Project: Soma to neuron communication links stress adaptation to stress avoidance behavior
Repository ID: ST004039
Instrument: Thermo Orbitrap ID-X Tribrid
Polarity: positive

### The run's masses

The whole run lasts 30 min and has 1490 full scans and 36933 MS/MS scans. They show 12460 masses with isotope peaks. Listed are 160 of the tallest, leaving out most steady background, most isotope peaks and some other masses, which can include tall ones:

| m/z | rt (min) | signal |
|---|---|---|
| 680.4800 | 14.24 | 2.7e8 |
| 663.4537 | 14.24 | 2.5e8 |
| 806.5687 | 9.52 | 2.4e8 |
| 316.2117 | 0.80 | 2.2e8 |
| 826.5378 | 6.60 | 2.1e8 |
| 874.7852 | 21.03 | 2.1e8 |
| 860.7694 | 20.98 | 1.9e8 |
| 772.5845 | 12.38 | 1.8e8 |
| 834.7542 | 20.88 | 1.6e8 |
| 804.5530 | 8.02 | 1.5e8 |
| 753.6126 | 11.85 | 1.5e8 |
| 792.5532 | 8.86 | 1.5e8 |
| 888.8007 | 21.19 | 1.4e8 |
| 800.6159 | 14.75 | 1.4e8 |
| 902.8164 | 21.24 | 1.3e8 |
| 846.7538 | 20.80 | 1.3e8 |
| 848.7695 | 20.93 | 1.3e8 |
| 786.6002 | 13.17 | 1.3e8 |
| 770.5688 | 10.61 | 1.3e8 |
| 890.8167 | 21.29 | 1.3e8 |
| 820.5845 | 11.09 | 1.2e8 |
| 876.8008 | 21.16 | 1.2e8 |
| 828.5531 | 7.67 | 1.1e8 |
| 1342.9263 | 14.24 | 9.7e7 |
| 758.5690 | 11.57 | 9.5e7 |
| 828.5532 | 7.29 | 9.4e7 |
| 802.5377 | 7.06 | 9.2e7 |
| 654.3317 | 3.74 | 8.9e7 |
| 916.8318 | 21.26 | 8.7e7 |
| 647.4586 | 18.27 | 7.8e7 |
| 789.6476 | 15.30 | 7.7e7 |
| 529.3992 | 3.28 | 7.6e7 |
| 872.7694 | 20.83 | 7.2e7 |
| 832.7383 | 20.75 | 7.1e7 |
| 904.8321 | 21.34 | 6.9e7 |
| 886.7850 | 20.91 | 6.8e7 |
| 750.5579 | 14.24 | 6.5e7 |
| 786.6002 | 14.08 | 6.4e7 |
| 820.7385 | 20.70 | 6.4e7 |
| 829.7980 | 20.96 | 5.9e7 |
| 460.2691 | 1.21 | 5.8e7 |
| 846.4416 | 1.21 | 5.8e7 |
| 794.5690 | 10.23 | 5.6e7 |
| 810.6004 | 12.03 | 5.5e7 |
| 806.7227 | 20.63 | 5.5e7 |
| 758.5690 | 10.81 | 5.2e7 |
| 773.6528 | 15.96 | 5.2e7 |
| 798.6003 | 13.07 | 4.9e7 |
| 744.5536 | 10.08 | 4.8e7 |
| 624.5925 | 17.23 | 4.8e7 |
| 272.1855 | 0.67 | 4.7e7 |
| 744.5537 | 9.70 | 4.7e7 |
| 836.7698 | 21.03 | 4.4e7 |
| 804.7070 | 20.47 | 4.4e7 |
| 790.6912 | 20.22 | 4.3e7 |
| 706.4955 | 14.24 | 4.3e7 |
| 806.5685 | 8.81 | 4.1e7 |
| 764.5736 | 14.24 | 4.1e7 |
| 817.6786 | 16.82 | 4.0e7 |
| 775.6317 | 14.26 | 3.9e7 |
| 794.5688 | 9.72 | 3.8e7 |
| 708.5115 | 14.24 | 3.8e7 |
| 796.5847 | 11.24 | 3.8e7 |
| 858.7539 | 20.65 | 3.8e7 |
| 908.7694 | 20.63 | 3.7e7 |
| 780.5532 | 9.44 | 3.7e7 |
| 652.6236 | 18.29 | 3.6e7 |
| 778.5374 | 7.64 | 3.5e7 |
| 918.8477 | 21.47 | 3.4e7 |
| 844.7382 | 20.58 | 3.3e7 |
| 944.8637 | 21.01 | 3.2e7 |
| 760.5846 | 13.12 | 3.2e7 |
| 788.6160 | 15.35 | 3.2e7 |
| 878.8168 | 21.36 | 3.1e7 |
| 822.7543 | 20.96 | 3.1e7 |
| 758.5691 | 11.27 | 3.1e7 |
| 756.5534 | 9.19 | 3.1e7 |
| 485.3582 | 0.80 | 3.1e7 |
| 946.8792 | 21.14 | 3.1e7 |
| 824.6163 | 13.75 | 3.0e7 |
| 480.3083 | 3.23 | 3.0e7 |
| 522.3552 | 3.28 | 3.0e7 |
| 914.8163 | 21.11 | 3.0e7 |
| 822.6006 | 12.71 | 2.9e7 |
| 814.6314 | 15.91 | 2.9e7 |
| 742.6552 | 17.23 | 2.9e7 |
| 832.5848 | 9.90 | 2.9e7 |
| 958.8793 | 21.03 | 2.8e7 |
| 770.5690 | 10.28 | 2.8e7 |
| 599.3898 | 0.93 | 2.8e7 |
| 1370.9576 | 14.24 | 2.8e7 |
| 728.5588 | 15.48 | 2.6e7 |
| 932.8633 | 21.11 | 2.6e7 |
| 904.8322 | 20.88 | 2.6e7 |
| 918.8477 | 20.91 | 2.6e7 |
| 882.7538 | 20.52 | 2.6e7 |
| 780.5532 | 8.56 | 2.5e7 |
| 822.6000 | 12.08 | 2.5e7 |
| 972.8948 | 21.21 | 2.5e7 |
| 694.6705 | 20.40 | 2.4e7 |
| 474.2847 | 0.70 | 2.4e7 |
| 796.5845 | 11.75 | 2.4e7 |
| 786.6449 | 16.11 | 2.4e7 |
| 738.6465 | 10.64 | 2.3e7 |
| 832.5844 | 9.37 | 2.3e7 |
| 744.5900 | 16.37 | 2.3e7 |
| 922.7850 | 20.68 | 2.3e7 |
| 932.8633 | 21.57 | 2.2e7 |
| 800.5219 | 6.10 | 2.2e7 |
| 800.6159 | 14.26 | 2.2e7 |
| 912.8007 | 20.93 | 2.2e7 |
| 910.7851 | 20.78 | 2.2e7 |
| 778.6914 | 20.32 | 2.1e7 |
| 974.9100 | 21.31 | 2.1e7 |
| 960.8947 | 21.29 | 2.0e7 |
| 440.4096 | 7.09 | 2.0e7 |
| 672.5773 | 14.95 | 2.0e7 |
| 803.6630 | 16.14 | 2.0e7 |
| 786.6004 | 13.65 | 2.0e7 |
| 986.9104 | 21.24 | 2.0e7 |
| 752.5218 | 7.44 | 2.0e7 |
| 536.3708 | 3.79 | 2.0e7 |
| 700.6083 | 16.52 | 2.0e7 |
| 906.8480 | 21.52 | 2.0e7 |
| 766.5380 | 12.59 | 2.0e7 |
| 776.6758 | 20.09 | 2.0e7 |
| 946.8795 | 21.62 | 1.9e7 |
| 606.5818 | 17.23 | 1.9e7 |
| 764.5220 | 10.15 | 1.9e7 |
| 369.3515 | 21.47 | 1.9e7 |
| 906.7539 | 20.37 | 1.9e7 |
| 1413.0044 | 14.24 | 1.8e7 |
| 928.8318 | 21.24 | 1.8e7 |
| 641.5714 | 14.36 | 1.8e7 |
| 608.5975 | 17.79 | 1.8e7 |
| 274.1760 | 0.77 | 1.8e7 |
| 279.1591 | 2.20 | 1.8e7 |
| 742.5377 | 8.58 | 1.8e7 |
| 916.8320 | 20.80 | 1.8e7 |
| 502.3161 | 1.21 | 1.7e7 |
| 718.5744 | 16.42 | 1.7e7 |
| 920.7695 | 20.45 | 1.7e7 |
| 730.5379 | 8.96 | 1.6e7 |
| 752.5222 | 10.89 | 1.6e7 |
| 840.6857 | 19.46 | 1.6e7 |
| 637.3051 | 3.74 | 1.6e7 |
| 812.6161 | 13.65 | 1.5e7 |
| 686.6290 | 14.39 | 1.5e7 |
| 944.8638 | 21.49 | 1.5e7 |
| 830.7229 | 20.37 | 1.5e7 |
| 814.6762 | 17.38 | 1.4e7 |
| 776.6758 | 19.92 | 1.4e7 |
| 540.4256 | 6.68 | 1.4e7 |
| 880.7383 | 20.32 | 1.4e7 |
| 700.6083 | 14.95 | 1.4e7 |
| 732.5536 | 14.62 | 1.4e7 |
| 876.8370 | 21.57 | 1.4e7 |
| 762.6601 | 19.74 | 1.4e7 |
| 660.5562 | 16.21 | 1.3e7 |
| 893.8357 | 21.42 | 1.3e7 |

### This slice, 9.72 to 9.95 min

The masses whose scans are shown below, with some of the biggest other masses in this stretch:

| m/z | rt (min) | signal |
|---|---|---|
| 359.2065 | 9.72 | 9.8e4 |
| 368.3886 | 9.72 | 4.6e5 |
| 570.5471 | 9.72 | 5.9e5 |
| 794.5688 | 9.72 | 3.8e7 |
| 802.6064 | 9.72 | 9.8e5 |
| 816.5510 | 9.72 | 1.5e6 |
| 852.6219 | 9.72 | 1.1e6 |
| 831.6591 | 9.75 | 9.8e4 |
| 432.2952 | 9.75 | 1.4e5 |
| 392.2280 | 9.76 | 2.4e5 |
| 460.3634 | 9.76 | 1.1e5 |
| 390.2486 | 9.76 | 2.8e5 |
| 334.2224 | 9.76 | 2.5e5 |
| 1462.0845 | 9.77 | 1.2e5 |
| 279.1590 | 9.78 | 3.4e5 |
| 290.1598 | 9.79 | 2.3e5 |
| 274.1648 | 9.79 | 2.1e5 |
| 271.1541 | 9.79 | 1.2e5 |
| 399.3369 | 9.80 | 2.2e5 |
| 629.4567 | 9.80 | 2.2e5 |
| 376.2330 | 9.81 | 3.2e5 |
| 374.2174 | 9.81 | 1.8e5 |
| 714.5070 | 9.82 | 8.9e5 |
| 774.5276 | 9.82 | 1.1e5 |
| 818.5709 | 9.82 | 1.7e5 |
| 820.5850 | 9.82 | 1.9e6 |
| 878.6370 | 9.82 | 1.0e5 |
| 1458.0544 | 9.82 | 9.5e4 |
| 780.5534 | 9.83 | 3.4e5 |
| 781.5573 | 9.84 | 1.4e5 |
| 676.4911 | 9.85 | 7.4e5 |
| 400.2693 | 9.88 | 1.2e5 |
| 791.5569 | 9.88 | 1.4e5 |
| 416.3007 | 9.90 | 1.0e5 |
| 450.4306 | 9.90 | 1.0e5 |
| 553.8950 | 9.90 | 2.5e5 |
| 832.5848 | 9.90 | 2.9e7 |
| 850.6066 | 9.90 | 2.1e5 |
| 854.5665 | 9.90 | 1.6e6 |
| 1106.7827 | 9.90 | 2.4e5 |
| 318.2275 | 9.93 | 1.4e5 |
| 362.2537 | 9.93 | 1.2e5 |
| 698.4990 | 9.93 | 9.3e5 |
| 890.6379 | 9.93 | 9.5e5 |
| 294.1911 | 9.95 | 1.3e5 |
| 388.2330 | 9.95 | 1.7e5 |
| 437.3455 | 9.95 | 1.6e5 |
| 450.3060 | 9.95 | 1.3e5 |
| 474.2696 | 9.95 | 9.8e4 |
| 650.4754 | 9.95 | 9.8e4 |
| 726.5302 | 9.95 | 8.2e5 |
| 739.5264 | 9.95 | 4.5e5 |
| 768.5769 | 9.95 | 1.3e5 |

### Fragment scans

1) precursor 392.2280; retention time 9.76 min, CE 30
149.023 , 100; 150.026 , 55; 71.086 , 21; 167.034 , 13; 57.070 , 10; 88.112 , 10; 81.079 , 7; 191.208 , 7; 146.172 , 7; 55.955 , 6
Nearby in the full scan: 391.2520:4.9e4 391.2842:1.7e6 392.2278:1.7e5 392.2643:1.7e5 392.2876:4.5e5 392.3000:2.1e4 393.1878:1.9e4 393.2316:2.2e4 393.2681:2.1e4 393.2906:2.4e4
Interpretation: Tentative composition C18H34NO8+. Another ion of the same compound would help confirm this. The spectrum may be mixed.
Annotated peaks:
  m/z 57.070 C4H9+
  m/z 71.086 C5H11+
  m/z 88.112 C5H14N+
  m/z 149.023 C8H5O3+
  m/z 167.034 C8H7O4+

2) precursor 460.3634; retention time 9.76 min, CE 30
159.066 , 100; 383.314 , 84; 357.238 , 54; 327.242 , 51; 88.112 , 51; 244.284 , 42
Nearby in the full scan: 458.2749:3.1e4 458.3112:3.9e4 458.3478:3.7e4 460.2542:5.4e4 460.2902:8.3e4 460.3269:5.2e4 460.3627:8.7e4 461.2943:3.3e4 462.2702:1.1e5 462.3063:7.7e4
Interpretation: Tentative composition C25H50NO6+. The spectrum may be mixed.
Annotated peaks:
  m/z 159.066 C7H11O4+
  m/z 383.314 C23H43O4+ (loss of C2H7NO2)

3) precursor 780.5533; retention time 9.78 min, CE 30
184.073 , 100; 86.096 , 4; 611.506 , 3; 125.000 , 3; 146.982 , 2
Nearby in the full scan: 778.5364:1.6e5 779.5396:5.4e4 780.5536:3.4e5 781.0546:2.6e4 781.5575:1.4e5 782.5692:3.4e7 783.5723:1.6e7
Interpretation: C44H79NO8P+; most likely C44H78NO8P as [M+H]+. No structure assigned. Likely class: Glycerophospholipids.
Annotated peaks:
  m/z 86.096 C5H12N+
  m/z 184.073 C5H15NO4P+

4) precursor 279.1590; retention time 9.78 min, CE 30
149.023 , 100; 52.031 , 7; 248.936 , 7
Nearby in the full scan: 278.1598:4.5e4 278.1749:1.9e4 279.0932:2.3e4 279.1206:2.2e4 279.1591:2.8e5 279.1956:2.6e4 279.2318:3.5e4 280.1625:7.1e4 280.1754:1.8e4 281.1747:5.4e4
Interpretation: Ion formula C16H23O4+; adduct and structure open. Likely class: Benzene and substituted derivatives.
Structure candidates for C16H22O4 [M+H]+, most likely first:
  Dibutyl phthalate, CCCCOC(=O)c1ccccc1C(=O)OCCCC (26%)
  Diisobutyl phthalate, CC(C)COC(=O)c1ccccc1C(=O)OCC(C)C (4%)
  Octyl hydrogen phthalate, CCCCCCCCOC(=O)c1ccccc1C(=O)O (4%)
  other (66%)
Annotated peaks:
  m/z 149.023 C8H5O3+

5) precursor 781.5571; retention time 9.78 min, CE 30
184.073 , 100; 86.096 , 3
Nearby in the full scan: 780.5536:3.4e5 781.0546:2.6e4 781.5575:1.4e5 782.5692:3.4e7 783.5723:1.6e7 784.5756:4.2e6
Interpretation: Lipid PC 36:5 (C44H78NO8P, [M+H]+); chains and positions are not fixed. What was isolated is the M+1 isotope of that ion.

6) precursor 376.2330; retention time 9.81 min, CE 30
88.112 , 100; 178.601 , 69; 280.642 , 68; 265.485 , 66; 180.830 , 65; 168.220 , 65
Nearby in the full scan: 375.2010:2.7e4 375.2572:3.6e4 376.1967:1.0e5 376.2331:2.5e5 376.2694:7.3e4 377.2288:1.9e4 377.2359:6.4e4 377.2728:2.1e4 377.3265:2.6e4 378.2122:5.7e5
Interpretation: Tentative composition C18H34NO7+. A better scan would help confirm this. Some main peaks are unassigned, so the spectrum may be mixed.

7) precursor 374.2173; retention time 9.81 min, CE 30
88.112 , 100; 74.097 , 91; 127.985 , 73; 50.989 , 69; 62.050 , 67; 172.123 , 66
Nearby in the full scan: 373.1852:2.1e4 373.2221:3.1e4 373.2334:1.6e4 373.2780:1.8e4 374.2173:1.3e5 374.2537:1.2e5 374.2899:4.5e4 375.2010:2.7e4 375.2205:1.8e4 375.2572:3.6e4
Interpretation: Tentative composition C18H32NO7+. A better scan would help confirm this. The spectrum may be mixed.
Annotated peaks:
  m/z 74.097 C4H12N+
  m/z 88.112 C5H14N+
  m/z 172.123 C13H16+•

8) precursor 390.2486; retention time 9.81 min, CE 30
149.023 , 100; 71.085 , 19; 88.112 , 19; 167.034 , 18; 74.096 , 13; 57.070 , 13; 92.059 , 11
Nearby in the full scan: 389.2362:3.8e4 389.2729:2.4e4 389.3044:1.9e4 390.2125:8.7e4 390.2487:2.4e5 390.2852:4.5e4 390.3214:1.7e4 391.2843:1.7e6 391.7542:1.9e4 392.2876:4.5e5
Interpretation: By mass alone: 149.023 C8H5O3+, 88.112 C5H14N+, 74.096 C4H12N+, 71.085 C5H11+, 57.070 C4H9+.

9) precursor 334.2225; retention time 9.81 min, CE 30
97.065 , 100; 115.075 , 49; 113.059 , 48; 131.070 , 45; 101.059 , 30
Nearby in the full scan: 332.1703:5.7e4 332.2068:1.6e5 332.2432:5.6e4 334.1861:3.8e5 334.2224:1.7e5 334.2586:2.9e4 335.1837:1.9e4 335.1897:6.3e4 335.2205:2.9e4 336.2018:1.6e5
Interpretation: Ion formula C16H32NO6+; adduct and structure open.
Annotated peaks:
  m/z 97.065 C6H9O+
  m/z 101.059 C5H9O2+
  m/z 113.059 C6H9O2+
  m/z 115.075 C6H11O2+
  m/z 131.070 C6H11O3+

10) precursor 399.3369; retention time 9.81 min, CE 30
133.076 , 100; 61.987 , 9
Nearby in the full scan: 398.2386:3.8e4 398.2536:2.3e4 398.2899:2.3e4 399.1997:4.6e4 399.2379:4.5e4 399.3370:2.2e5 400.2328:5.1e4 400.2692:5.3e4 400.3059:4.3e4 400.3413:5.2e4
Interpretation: Ion formula C26H43N2O+; adduct and structure open. A better scan would help confirm this.
Annotated peaks:
  m/z 133.076 C8H9N2+

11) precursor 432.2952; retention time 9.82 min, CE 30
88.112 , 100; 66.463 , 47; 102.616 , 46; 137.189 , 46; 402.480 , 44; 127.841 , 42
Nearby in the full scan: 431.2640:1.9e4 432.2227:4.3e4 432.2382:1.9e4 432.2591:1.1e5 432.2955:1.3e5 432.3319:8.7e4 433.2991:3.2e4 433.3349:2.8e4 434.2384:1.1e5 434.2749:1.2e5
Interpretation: Tentative composition C22H42NO7+. A better scan would help confirm this. Some main peaks are unassigned, so the spectrum may be mixed. The spectrum may be mixed.

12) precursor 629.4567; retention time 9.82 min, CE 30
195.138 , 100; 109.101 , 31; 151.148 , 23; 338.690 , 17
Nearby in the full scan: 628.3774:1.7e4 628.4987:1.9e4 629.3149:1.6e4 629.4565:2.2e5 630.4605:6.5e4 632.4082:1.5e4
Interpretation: Tentative composition C42H61O4+. A better scan would help confirm this.
Annotated peaks:
  m/z 109.101 C8H13+
  m/z 151.148 C11H19+
  m/z 195.138 C12H19O2+

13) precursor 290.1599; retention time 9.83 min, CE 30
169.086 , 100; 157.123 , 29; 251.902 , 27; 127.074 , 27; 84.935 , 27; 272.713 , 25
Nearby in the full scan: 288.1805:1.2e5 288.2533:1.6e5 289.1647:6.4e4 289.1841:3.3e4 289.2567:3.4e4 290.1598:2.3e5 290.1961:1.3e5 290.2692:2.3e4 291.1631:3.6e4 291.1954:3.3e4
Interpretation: C13H24NO6+; most likely C13H20O6 as [M+NH4]+. No structure assigned. A better scan would help confirm this.
Annotated peaks:
  m/z 127.074 C7H11O2+
  m/z 169.086 C9H13O3+

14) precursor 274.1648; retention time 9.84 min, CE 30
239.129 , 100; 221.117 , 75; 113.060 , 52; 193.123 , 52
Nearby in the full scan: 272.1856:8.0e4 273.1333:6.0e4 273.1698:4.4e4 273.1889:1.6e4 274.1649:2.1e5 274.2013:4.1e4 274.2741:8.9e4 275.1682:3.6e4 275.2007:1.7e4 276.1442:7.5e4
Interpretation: Ion formula C13H24NO5+; adduct and structure open. A better scan would help confirm this.

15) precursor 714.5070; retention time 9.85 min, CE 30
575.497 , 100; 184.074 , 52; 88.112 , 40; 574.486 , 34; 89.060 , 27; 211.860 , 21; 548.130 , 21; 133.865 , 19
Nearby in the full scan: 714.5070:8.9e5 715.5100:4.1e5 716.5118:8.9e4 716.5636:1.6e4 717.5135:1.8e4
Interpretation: Ion formula C39H73NO8P+; adduct and structure open. A better scan would help confirm this.

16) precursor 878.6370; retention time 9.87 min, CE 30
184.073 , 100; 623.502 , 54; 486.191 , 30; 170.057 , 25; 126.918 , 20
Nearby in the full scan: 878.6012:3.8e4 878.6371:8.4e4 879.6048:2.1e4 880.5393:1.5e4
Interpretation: Tentative composition C49H89N3O8P+. Another ion of the same compound would help confirm this.
Annotated peaks:
  m/z 170.057 C4H13NO4P+
  m/z 184.073 C5H15NO4P+
  m/z 623.502 C41H67O4+

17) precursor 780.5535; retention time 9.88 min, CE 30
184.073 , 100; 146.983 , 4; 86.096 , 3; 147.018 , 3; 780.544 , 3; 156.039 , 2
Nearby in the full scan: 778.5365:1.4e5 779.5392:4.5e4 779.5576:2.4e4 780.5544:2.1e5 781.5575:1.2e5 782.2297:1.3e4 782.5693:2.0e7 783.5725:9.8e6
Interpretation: C44H79NO8P+; most likely C44H78NO8P as [M+H]+. No structure assigned. Likely class: Glycerophospholipids.
Annotated peaks:
  m/z 184.073 C5H15NO4P+
  m/z 780.544 precursor

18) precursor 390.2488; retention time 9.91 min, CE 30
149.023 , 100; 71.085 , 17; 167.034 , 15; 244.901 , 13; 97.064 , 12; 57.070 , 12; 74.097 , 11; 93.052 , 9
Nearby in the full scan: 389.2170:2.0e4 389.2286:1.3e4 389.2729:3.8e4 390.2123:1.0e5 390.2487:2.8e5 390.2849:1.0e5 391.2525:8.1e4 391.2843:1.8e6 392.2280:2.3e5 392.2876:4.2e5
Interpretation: By mass alone: 71.085 C5H11+, 57.070 C4H9+.

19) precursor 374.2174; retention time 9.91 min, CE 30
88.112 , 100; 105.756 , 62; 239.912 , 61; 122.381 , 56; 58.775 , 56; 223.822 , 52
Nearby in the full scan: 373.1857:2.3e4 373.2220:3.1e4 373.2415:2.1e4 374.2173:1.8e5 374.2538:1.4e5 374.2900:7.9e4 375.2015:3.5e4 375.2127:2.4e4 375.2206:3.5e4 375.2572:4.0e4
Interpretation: Tentative composition C18H32NO7+. A better scan would help confirm this. Some main peaks are unassigned, so the spectrum may be mixed. The spectrum may be mixed.

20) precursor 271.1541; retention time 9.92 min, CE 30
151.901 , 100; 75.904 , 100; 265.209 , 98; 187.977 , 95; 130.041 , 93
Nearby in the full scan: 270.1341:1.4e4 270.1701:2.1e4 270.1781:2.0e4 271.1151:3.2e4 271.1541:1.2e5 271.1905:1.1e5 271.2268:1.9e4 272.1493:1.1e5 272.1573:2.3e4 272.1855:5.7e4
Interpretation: Tentative composition C14H23O5+. Another ion of the same compound would help confirm this. Some main peaks are unassigned, so the spectrum may be mixed. The spectrum may be mixed.

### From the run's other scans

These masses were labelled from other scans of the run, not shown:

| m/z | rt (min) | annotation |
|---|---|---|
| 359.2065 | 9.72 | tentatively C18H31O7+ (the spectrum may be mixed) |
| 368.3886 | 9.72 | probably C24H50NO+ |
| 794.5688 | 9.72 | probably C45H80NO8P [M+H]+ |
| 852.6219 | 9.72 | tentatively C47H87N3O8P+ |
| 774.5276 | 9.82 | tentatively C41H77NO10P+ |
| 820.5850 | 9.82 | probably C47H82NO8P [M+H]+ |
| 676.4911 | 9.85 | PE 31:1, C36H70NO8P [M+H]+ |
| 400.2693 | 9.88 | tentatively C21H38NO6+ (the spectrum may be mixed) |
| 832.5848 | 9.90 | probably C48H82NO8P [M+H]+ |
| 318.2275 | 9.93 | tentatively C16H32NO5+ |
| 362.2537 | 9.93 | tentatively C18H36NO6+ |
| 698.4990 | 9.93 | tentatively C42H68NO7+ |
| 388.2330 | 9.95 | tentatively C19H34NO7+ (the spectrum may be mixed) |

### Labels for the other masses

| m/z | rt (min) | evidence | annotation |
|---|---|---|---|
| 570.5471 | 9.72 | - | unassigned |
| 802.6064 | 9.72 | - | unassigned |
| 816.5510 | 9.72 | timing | probably [M+Na]+ of the molecule that gives 794.5688 (C45H80NO8P) |
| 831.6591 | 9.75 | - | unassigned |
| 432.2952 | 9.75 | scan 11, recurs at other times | tentatively C22H42NO7+ (the spectrum may be mixed) (perhaps background, or a peak's tail) |
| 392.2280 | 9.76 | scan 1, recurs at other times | tentatively C18H34NO8+ (the spectrum may be mixed) (perhaps background, or a peak's tail) |
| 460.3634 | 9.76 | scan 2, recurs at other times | tentatively C25H50NO6+ (the spectrum may be mixed) (perhaps background, or a peak's tail) |
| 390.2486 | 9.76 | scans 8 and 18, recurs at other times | unassigned (perhaps background, or a peak's tail) |
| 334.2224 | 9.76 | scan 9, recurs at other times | C16H32NO6+ (perhaps background, or a peak's tail) |
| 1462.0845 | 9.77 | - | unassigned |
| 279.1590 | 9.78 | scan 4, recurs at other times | C16H23O4+ (perhaps background, or a peak's tail) |
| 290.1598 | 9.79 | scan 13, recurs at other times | probably C13H20O6 [M+NH4]+ (perhaps background, or a peak's tail) |
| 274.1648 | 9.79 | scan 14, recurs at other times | probably C13H24NO5+ (perhaps background, or a peak's tail) |
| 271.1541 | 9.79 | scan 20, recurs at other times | tentatively C14H23O5+ (the spectrum may be mixed) (perhaps background, or a peak's tail) |
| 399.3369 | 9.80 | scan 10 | probably C26H43N2O+ |
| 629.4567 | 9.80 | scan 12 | tentatively C42H61O4+ |
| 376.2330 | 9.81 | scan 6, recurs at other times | tentatively C18H34NO7+ (the spectrum may be mixed) (perhaps background, or a peak's tail) |
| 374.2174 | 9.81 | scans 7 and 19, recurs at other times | tentatively C18H32NO7+ (the spectrum may be mixed) (perhaps background, or a peak's tail) |
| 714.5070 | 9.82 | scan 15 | probably C39H73NO8P+ |
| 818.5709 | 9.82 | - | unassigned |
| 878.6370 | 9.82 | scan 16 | tentatively C49H89N3O8P+ |
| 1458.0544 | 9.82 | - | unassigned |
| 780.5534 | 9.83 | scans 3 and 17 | probably C44H78NO8P [M+H]+ |
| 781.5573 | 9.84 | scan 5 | perhaps an isotope peak of C44H79NO8P+ |
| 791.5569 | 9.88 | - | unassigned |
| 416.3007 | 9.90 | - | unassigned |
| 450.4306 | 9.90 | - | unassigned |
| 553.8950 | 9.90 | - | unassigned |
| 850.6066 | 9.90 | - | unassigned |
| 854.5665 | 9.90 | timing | probably [M+Na]+ of the molecule that gives 832.5848 (C48H82NO8P) |
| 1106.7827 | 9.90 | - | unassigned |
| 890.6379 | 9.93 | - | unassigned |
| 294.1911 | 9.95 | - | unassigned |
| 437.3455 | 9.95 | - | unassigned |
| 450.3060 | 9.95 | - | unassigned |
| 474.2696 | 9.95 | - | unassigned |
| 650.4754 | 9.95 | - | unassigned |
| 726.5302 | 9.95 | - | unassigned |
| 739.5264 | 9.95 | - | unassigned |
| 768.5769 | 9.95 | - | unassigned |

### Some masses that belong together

- At 9.72 min, 2 masses probably come from one molecule, C45H80NO8P: 794.5688 [M+H]+ and 816.5510 [M+Na]+.
- At 9.90 min, 2 masses probably come from one molecule, C48H82NO8P: 832.5848 [M+H]+ and 854.5665 [M+Na]+.